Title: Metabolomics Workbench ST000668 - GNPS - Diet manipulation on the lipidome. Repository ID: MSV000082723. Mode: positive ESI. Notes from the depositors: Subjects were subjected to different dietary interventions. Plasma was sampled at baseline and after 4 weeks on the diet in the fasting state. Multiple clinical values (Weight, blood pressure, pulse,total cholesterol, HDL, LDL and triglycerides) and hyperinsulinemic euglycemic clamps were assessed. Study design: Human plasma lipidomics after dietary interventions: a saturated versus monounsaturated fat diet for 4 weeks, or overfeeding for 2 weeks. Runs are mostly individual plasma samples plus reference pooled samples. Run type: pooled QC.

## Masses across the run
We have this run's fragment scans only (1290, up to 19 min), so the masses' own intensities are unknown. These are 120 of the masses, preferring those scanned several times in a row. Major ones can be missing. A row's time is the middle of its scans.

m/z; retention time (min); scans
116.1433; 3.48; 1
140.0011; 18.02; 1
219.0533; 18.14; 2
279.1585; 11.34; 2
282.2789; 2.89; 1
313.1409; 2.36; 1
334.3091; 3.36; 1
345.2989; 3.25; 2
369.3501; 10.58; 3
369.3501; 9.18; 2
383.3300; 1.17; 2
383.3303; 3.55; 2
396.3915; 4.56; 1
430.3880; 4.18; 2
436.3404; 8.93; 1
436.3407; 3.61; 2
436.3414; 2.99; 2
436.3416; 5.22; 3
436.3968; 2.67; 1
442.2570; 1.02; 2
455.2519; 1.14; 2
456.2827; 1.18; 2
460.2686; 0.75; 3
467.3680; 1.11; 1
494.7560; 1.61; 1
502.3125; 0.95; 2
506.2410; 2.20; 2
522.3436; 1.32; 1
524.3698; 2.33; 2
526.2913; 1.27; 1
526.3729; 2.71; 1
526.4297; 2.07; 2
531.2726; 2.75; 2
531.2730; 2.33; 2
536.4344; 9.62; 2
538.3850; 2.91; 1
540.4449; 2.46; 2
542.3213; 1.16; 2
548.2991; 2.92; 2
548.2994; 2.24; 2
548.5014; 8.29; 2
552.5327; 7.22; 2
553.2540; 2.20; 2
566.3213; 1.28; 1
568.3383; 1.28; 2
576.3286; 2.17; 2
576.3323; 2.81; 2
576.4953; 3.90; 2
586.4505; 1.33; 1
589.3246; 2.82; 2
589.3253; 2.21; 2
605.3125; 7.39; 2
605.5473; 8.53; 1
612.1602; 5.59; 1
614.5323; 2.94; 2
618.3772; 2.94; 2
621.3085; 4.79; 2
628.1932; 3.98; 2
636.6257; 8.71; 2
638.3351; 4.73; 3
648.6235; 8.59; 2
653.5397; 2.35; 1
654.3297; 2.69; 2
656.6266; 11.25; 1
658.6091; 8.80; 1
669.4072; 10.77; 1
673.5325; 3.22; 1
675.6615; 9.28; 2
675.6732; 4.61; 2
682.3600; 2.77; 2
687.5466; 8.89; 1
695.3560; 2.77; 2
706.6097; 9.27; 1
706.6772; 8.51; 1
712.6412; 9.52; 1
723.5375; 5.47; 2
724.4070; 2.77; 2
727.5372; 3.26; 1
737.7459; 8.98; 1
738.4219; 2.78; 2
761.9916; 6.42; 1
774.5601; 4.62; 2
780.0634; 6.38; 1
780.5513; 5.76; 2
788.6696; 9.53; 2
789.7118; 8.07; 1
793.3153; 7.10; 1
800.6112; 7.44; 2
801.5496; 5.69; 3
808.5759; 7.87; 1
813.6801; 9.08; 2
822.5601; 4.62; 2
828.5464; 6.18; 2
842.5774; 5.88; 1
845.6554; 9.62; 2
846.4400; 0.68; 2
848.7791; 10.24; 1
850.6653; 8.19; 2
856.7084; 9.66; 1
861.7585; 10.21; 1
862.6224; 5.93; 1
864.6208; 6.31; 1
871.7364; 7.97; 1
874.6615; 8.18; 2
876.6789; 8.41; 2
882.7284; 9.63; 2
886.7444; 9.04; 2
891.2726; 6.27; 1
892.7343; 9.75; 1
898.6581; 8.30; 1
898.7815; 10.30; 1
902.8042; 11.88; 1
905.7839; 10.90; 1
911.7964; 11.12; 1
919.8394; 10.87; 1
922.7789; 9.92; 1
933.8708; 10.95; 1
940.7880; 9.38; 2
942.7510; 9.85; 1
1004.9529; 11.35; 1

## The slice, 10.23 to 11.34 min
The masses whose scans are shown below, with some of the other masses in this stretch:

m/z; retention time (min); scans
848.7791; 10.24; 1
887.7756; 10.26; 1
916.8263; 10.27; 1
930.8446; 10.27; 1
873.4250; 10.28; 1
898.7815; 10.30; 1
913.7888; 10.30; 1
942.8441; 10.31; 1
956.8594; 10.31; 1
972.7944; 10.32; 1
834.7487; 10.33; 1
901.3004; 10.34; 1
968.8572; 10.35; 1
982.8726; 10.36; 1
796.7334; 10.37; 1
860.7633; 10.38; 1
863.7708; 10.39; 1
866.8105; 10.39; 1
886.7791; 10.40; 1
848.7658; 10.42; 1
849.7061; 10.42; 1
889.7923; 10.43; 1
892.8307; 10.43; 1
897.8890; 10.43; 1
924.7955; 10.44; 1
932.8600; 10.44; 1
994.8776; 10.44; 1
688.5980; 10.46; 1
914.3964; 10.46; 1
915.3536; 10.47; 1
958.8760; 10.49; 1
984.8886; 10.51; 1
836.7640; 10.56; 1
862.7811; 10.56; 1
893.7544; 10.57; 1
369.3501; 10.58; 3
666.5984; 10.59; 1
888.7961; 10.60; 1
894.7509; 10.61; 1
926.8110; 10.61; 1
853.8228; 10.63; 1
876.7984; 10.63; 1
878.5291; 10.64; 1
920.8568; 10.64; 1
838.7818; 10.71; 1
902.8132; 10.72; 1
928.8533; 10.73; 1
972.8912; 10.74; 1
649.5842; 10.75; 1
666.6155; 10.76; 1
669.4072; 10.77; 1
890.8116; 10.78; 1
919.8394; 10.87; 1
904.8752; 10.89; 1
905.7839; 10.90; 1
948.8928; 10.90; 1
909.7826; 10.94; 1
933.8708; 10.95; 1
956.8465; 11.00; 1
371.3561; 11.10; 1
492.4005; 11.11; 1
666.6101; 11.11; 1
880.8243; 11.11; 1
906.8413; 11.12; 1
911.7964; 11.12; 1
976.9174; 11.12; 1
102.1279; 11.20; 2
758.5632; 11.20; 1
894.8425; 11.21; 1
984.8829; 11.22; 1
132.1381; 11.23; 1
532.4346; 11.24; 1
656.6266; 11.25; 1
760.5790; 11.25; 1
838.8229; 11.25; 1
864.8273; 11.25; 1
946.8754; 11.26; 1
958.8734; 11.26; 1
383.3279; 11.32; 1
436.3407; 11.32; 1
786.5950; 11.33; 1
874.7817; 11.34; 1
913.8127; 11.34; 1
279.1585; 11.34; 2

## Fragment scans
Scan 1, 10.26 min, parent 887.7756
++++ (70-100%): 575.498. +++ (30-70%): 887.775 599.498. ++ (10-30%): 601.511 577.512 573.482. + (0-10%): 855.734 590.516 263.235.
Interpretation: Best ion formula, uncertain: C55H103N2O6+. This ion alone may not settle the call.
Peak assignments: 573.482 = C32H65N2O6+ | 577.512 = C32H69N2O6+ | 590.516 = C37H68NO4+ | 601.511 = C34H69N2O6+ | 887.775 = C55H103N2O6+ (precursor)

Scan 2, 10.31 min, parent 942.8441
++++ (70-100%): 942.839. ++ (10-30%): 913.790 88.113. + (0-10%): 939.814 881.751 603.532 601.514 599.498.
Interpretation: Best ion formula, uncertain: C60H112NO6+. A better scan would help confirm this.

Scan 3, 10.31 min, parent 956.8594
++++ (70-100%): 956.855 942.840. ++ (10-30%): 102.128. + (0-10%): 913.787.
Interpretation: Best ion formula, uncertain: C61H114NO6+. A better scan would help confirm this.
Peak assignments: 942.840 = C60H112NO6+ (CH2 lost) | 956.855 = C61H114NO6+ (precursor)

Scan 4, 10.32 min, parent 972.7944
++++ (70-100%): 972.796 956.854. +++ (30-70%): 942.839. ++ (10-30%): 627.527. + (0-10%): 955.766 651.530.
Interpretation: Best ion formula, uncertain: C61H107NNaO6+. This ion alone may not settle the call. Much of the strong signal is not assigned to this ion.

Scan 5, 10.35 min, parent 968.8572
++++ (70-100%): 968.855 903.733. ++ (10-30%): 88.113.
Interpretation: Best ion formula, uncertain: C62H114NO6+.

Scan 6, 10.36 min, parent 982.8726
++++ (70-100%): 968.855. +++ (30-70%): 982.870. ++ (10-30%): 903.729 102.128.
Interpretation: Best ion formula, uncertain: C63H116NO6+. A better scan would help confirm this.
Peak assignments: 968.855 = C62H114NO6+ (CH2 lost) | 982.870 = C63H116NO6+ (precursor)

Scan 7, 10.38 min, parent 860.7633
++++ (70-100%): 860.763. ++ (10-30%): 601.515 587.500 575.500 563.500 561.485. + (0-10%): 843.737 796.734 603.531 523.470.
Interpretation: Ion formula C54H102NO6+; adduct and structure open.
Peak assignments: 523.470 = C33H63O4+ | 561.485 = C36H65O4+ | 563.500 = C36H67O4+ | 575.500 = C37H67O4+ | 587.500 = C38H67O4+ | 601.515 = C39H69O4+ | 603.531 = C39H71O4+ | 796.734 = C49H98NO6+ (C5H4 lost) | 843.737 = C54H99O6+ (NH3 lost) | 860.763 = C54H102NO6+ (precursor)

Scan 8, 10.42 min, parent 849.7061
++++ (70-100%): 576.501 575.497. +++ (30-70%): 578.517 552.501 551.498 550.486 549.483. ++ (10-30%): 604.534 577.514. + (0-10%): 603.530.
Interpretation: Best ion formula, uncertain: C52H97O8+.

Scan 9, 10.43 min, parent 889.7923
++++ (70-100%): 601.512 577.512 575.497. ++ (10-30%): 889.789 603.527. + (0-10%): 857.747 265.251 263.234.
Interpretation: Best ion formula, uncertain: C55H105N2O6+. This ion alone may not settle the call.
Peak assignments: 265.251 = C18H33O+ | 575.497 = C32H67N2O6+ | 577.512 = C32H69N2O6+ | 601.512 = C34H69N2O6+ | 603.527 = C34H71N2O6+ | 889.789 = C55H105N2O6+ (precursor)

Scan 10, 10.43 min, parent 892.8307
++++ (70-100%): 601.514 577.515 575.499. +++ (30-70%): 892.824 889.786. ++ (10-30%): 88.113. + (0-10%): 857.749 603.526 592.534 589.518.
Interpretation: Ion formula C56H110NO6+; adduct and structure open. Much of the strong signal is not assigned to this ion.

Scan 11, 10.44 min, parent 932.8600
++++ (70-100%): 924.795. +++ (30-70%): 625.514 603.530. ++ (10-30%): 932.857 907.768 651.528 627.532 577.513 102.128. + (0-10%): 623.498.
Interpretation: Ion formula C59H114NO6+; adduct and structure open. Much of the strong signal is not assigned to this ion.

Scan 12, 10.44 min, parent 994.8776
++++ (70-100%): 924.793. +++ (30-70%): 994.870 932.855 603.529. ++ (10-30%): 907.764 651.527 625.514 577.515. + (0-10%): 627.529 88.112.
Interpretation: Best ion formula, uncertain: C64H116NO6+.
Peak assignments: 577.515 = C37H69O4+ | 625.514 = C41H69O4+ | 627.529 = C41H71O4+ | 924.793 = C59H106NO6+ (C5H10 lost) | 994.870 = C64H116NO6+ (precursor)

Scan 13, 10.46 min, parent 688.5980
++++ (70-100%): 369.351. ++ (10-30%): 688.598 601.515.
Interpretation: Best ion formula, uncertain: C45H79NNaO2+. This ion alone may not settle the call.

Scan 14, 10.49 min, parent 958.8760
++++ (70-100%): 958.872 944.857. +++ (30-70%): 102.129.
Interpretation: Best ion formula, uncertain: C61H116NO6+.
Peak assignments: 944.857 = C60H114NO6+ (CH2 lost) | 958.872 = C61H116NO6+ (precursor)

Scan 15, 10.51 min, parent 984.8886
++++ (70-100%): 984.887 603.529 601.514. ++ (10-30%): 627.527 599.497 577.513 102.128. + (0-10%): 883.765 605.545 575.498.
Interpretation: Ion formula C63H118NO6+; adduct and structure open. Class: Glycerolipids.
Peak assignments: 601.514 = C39H69O4+ | 603.529 = C39H71O4+ | 605.545 = C39H73O4+ | 984.887 = C63H118NO6+ (precursor)

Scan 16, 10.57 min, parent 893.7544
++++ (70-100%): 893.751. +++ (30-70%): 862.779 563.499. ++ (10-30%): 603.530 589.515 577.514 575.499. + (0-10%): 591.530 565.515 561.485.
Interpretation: Ion formula C56H102NaO6+; adduct and structure open. This ion alone may not settle the call.

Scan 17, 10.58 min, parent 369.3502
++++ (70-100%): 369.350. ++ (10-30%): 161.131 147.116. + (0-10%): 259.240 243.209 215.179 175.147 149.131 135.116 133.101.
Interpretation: Ion formula C27H45+; adduct and structure open.
Peak assignments: 133.101 = C10H13+ | 135.116 = C10H15+ | 147.116 = C11H15+ | 161.131 = C12H17+ | 175.147 = C13H19+ | 215.179 = C16H23+ | 243.209 = C18H27+ | 259.240 = C19H31+ | 369.350 = C27H45+ (precursor)

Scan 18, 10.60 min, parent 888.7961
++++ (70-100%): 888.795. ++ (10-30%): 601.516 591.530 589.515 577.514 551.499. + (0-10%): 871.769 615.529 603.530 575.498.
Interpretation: triacylglycerol; TG 53:3; C56H102O6; [M+NH4]+.
Peak assignments: 551.499 = C35H67O4+ | 575.498 = C37H67O4+ | 577.514 = C37H69O4+ | 589.515 = C38H69O4+ | 591.530 = C38H71O4+ | 601.516 = C39H69O4+ | 603.530 = C39H71O4+ | 615.529 = C40H71O4+ | 871.769 = C56H103O6+ (NH3 lost) | 888.795 = C56H106NO6+ (precursor)

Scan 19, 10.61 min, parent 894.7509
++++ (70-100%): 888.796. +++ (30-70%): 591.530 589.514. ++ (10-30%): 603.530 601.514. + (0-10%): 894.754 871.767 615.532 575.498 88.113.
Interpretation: Best ion formula, uncertain: C57H100NO6+.
Peak assignments: 575.498 = C37H67O4+ | 589.514 = C38H69O4+ | 591.530 = C38H71O4+ | 601.514 = C39H69O4+ | 603.530 = C39H71O4+ | 615.532 = C40H71O4+ | 894.754 = C57H100NO6+ (precursor)

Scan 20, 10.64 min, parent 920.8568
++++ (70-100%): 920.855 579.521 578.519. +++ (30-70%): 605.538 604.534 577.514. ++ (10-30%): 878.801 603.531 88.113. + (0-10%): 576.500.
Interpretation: Ion formula C58H114NO6+; adduct and structure open.

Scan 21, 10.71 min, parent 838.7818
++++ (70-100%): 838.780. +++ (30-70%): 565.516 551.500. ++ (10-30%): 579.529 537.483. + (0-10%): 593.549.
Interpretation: Lipid: TG 49:0 (C52H100O6, [M+NH4]+). Sum composition; the individual chains are not resolved.
Peak assignments: 537.483 = C34H65O4+ | 551.500 = C35H67O4+ | 565.516 = C36H69O4+ | 593.549 = C38H73O4+ | 838.780 = C52H104NO6+ (precursor)

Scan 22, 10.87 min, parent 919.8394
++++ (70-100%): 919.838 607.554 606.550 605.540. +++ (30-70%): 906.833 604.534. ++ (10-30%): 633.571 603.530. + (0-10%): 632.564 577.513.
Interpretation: Best ion formula, uncertain: C58H112NO6+. What was isolated is the M+1 isotope of that ion.

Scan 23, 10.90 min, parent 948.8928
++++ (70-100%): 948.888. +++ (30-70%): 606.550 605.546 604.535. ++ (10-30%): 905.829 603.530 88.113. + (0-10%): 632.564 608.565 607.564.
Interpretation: Ion formula C60H118NO6+; adduct and structure open.
Peak assignments: 605.546 = C39H73O4+ | 606.550 = C38H72NO4+ | 607.564 = C39H75O4+ | 608.565 = C38H74NO4+ | 948.888 = C60H118NO6+ (precursor)

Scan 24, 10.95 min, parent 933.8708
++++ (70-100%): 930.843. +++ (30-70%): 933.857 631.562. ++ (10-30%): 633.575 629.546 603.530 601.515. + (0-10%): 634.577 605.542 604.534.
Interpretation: Best ion formula, uncertain: C59H114NO6+. What was isolated is the M+1 isotope of that ion.

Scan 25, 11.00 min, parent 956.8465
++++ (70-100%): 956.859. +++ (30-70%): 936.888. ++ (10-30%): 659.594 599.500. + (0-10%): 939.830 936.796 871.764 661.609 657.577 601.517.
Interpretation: Best ion formula, uncertain: C61H112NO6+. What was isolated is the M+2 isotope of that ion.

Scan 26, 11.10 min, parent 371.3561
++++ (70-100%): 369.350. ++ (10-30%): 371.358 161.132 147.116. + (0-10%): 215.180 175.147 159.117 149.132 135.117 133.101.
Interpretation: Best ion formula, uncertain: C27H45+. What was isolated is the M+2 isotope of that ion.

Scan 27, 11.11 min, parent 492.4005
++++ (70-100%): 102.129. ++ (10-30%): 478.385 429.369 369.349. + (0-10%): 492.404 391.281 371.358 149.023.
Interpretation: Formula candidates: C30H54NO4+, score 0.60. The first would be C30H53NO4 as [M+H]+. If C30H54NO4+: peaks explained: 478.385 C29H52NO4+, 429.369 C29H49O2+, 391.281 C24H39O4+, 369.349 C27H45+, 149.023 C8H5O3+, 102.129 C6H16N+. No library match.

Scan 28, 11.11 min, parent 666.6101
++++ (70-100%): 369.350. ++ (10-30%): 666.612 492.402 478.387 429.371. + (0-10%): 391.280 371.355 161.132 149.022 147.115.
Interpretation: C45H80NO2+; most likely C45H76O2 as [M+NH4]+. No structure assigned. Class: Steroids and steroid derivatives.
Peak assignments: 369.350 = C27H45+ | 429.371 = C29H49O2+ | 666.612 = C45H80NO2+ (precursor)

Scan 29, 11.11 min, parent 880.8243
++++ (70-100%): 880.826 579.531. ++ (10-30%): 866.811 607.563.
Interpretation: Ion formula C55H110NO6+; adduct and structure open.
Peak assignments: 579.531 = C37H71O4+ | 607.563 = C39H75O4+ | 866.811 = C54H108NO6+ (CH2 lost) | 880.826 = C55H110NO6+ (precursor)

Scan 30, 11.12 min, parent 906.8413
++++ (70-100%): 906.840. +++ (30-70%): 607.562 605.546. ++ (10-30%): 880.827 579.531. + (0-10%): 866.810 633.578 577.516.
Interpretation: Ion formula C57H112NO6+; adduct and structure open. Class: Glycerolipids.
Peak assignments: 577.516 = C37H69O4+ | 579.531 = C37H71O4+ | 605.546 = C39H73O4+ | 607.562 = C39H75O4+ | 633.578 = C41H77O4+ | 880.827 = C55H110NO6+ (C2H2 lost) | 906.840 = C57H112NO6+ (precursor)

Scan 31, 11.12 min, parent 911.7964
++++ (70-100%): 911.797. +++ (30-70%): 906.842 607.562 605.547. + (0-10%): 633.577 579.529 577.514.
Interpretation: Best ion formula, uncertain: C57H108NaO6+.

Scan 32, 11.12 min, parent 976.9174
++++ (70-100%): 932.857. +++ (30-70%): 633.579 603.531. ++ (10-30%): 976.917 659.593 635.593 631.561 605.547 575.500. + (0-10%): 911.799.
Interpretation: Best ion formula, uncertain: C62H122NO6+. A better scan would help confirm this.
Peak assignments: 605.547 = C39H73O4+ | 633.579 = C41H77O4+ | 635.593 = C41H79O4+ | 932.857 = C59H114NO6+ (C3H8 lost) | 976.917 = C62H122NO6+ (precursor)

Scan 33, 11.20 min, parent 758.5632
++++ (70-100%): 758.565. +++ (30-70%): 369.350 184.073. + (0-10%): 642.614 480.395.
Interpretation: Lipid: PC 34:2 (C42H80NO8P, [M+H]+).
Peak assignments: 184.073 = C5H15NO4P+ | 369.350 = C27H45+ | 758.565 = C42H81NO8P+ (precursor)

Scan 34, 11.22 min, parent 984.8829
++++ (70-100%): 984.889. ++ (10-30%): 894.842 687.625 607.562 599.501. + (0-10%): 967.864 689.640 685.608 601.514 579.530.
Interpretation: Ion formula C63H118NO6+; adduct and structure open.
Peak assignments: 579.530 = C37H71O4+ | 599.501 = C39H67O4+ | 601.514 = C39H69O4+ | 607.562 = C39H75O4+ | 685.608 = C45H81O4+ | 687.625 = C45H83O4+ | 689.640 = C45H85O4+ | 967.864 = C63H115O6+ (NH3 lost) | 984.889 = C63H118NO6+ (precursor)

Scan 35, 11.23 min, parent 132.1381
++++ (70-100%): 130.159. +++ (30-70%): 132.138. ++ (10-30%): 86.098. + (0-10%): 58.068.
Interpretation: Precursor loses C2H6O to 86.098. No formula scored well. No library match.

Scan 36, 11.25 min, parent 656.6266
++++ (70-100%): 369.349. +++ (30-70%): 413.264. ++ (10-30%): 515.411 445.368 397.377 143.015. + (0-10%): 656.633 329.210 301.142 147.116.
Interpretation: Likely CCCCCCCCCCCCCCCCC(=O)OC1CCC2(C)C(=CCC3C2CCC2(C)C(C(C)CCCC(C)C)CCC32)C1 or a close isomer (C44H78O2, [M+NH4]+). Much of the strong signal is not assigned to this ion.

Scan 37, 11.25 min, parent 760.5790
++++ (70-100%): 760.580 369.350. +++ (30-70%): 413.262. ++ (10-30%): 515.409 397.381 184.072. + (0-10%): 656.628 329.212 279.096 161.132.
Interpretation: Tentatively the lipid PC 34:1 (C42H82NO8P, [M+H]+).
Peak assignments: 184.072 = C5H15NO4P+ | 329.212 = C21H29O3+ | 369.350 = C27H45+ | 397.381 = C29H49+ | 760.580 = C42H83NO8P+ (precursor)

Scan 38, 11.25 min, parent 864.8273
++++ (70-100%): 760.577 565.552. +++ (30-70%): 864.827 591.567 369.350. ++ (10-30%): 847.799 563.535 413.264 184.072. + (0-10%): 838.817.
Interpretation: Ion formula C55H110NO5+; adduct and structure open. A better scan would help confirm this.
Peak assignments: 369.350 = C27H45+ | 563.535 = C37H71O3+ | 565.552 = C37H73O3+ | 591.567 = C39H75O3+ | 838.817 = C53H108NO5+ (C2H2 lost) | 864.827 = C55H110NO5+ (precursor)

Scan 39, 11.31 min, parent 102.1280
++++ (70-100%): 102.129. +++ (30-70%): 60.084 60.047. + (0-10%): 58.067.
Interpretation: Best ion formula, uncertain: C6H16N+.

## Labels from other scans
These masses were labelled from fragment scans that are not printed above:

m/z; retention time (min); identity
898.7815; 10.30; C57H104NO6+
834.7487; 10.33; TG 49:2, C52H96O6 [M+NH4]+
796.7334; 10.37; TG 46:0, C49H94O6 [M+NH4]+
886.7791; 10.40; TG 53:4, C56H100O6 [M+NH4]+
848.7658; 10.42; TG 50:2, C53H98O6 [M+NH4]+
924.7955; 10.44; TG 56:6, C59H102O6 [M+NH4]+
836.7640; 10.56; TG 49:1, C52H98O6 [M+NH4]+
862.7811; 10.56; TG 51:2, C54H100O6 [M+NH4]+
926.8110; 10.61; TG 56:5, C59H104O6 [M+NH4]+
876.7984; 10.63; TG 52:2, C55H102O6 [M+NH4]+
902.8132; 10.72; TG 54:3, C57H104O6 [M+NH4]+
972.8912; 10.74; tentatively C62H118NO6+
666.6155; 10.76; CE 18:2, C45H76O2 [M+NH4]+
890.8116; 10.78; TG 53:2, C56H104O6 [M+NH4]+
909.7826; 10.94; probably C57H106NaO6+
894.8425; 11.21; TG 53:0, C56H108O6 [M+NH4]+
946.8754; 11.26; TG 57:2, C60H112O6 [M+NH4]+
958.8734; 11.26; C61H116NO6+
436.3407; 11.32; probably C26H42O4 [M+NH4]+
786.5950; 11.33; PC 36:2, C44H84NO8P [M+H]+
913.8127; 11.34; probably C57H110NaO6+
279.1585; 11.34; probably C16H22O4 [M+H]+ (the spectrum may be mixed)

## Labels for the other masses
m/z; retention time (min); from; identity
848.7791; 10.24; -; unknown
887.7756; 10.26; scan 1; tentatively C55H103N2O6+
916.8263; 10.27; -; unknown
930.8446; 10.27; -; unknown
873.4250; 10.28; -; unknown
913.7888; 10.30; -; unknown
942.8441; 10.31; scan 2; tentatively C60H112NO6+
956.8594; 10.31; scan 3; tentatively C61H114NO6+
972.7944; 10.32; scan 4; tentatively C61H107NNaO6+ (the spectrum may be mixed)
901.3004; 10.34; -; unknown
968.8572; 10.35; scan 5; tentatively C62H114NO6+
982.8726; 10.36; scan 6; tentatively C63H116NO6+
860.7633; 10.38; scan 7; C54H102NO6+
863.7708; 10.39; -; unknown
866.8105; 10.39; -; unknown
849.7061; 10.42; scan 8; tentatively C52H97O8+
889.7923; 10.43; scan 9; tentatively C55H105N2O6+
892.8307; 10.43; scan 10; probably C56H110NO6+ (the spectrum may be mixed)
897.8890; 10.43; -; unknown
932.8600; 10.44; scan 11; probably C59H114NO6+ (the spectrum may be mixed)
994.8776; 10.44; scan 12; tentatively C64H116NO6+
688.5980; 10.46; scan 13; tentatively C45H79NNaO2+
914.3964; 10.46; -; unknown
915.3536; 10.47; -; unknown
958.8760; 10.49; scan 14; tentatively C61H116NO6+
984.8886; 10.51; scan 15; C63H118NO6+
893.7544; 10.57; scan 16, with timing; probably [M+Na]+ of the molecule that gives 888.7961 (TG 53:3)
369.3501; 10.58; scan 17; C27H45+
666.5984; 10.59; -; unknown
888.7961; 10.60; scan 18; TG 53:3, C56H102O6 [M+NH4]+
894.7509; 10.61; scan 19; tentatively C57H100NO6+
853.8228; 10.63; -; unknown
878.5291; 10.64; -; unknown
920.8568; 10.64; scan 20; probably C58H114NO6+
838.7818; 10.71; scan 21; TG 49:0, C52H100O6 [M+NH4]+
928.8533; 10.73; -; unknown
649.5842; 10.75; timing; probably [M+H]+ of the molecule that gives 666.6155 (CE 18:2)
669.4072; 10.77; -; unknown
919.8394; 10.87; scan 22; perhaps an isotope peak of C58H112NO6+
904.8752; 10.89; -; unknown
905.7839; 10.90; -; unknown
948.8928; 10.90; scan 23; C60H118NO6+
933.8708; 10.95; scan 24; perhaps an isotope peak of C59H114NO6+
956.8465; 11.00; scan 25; perhaps an isotope peak of C61H112NO6+
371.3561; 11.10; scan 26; perhaps an isotope peak of C27H45+
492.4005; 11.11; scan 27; unknown
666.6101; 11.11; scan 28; probably C45H76O2 [M+NH4]+
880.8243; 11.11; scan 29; C55H110NO6+
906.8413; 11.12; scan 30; C57H112NO6+
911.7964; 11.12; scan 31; tentatively C57H108NaO6+
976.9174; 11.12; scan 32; tentatively C62H122NO6+
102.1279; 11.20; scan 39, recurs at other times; tentatively C6H16N+ (perhaps background, or a peak's tail)
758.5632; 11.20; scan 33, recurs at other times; PC 34:2, C42H80NO8P [M+H]+ (perhaps background, or a peak's tail)
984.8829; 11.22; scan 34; C63H118NO6+
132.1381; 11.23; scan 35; unknown
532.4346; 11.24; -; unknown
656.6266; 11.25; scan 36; likely CCCCCCCCCCCCCCCCC(=O)OC1CCC2(C)C(=CCC3C2CCC2(C)C(C(C)CCCC(C)C)CCC32)C1 or an isomer, C44H78O2 [M+NH4]+ (the spectrum may be mixed), often an added standard
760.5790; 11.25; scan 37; tentatively PC 34:1, C42H82NO8P [M+H]+
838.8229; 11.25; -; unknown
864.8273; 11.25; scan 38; probably C55H110NO5+
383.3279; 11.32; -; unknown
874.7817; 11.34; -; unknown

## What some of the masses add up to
- At 10.60 min, 2 masses probably come from one molecule, TG 53:3 (C56H102O6): 888.7961 [M+NH4]+ and 893.7544 [M+Na]+.
- At 10.76 min, 2 masses probably come from one molecule, CE 18:2 (C45H76O2): 666.6155 [M+NH4]+ and 649.5842 [M+H]+.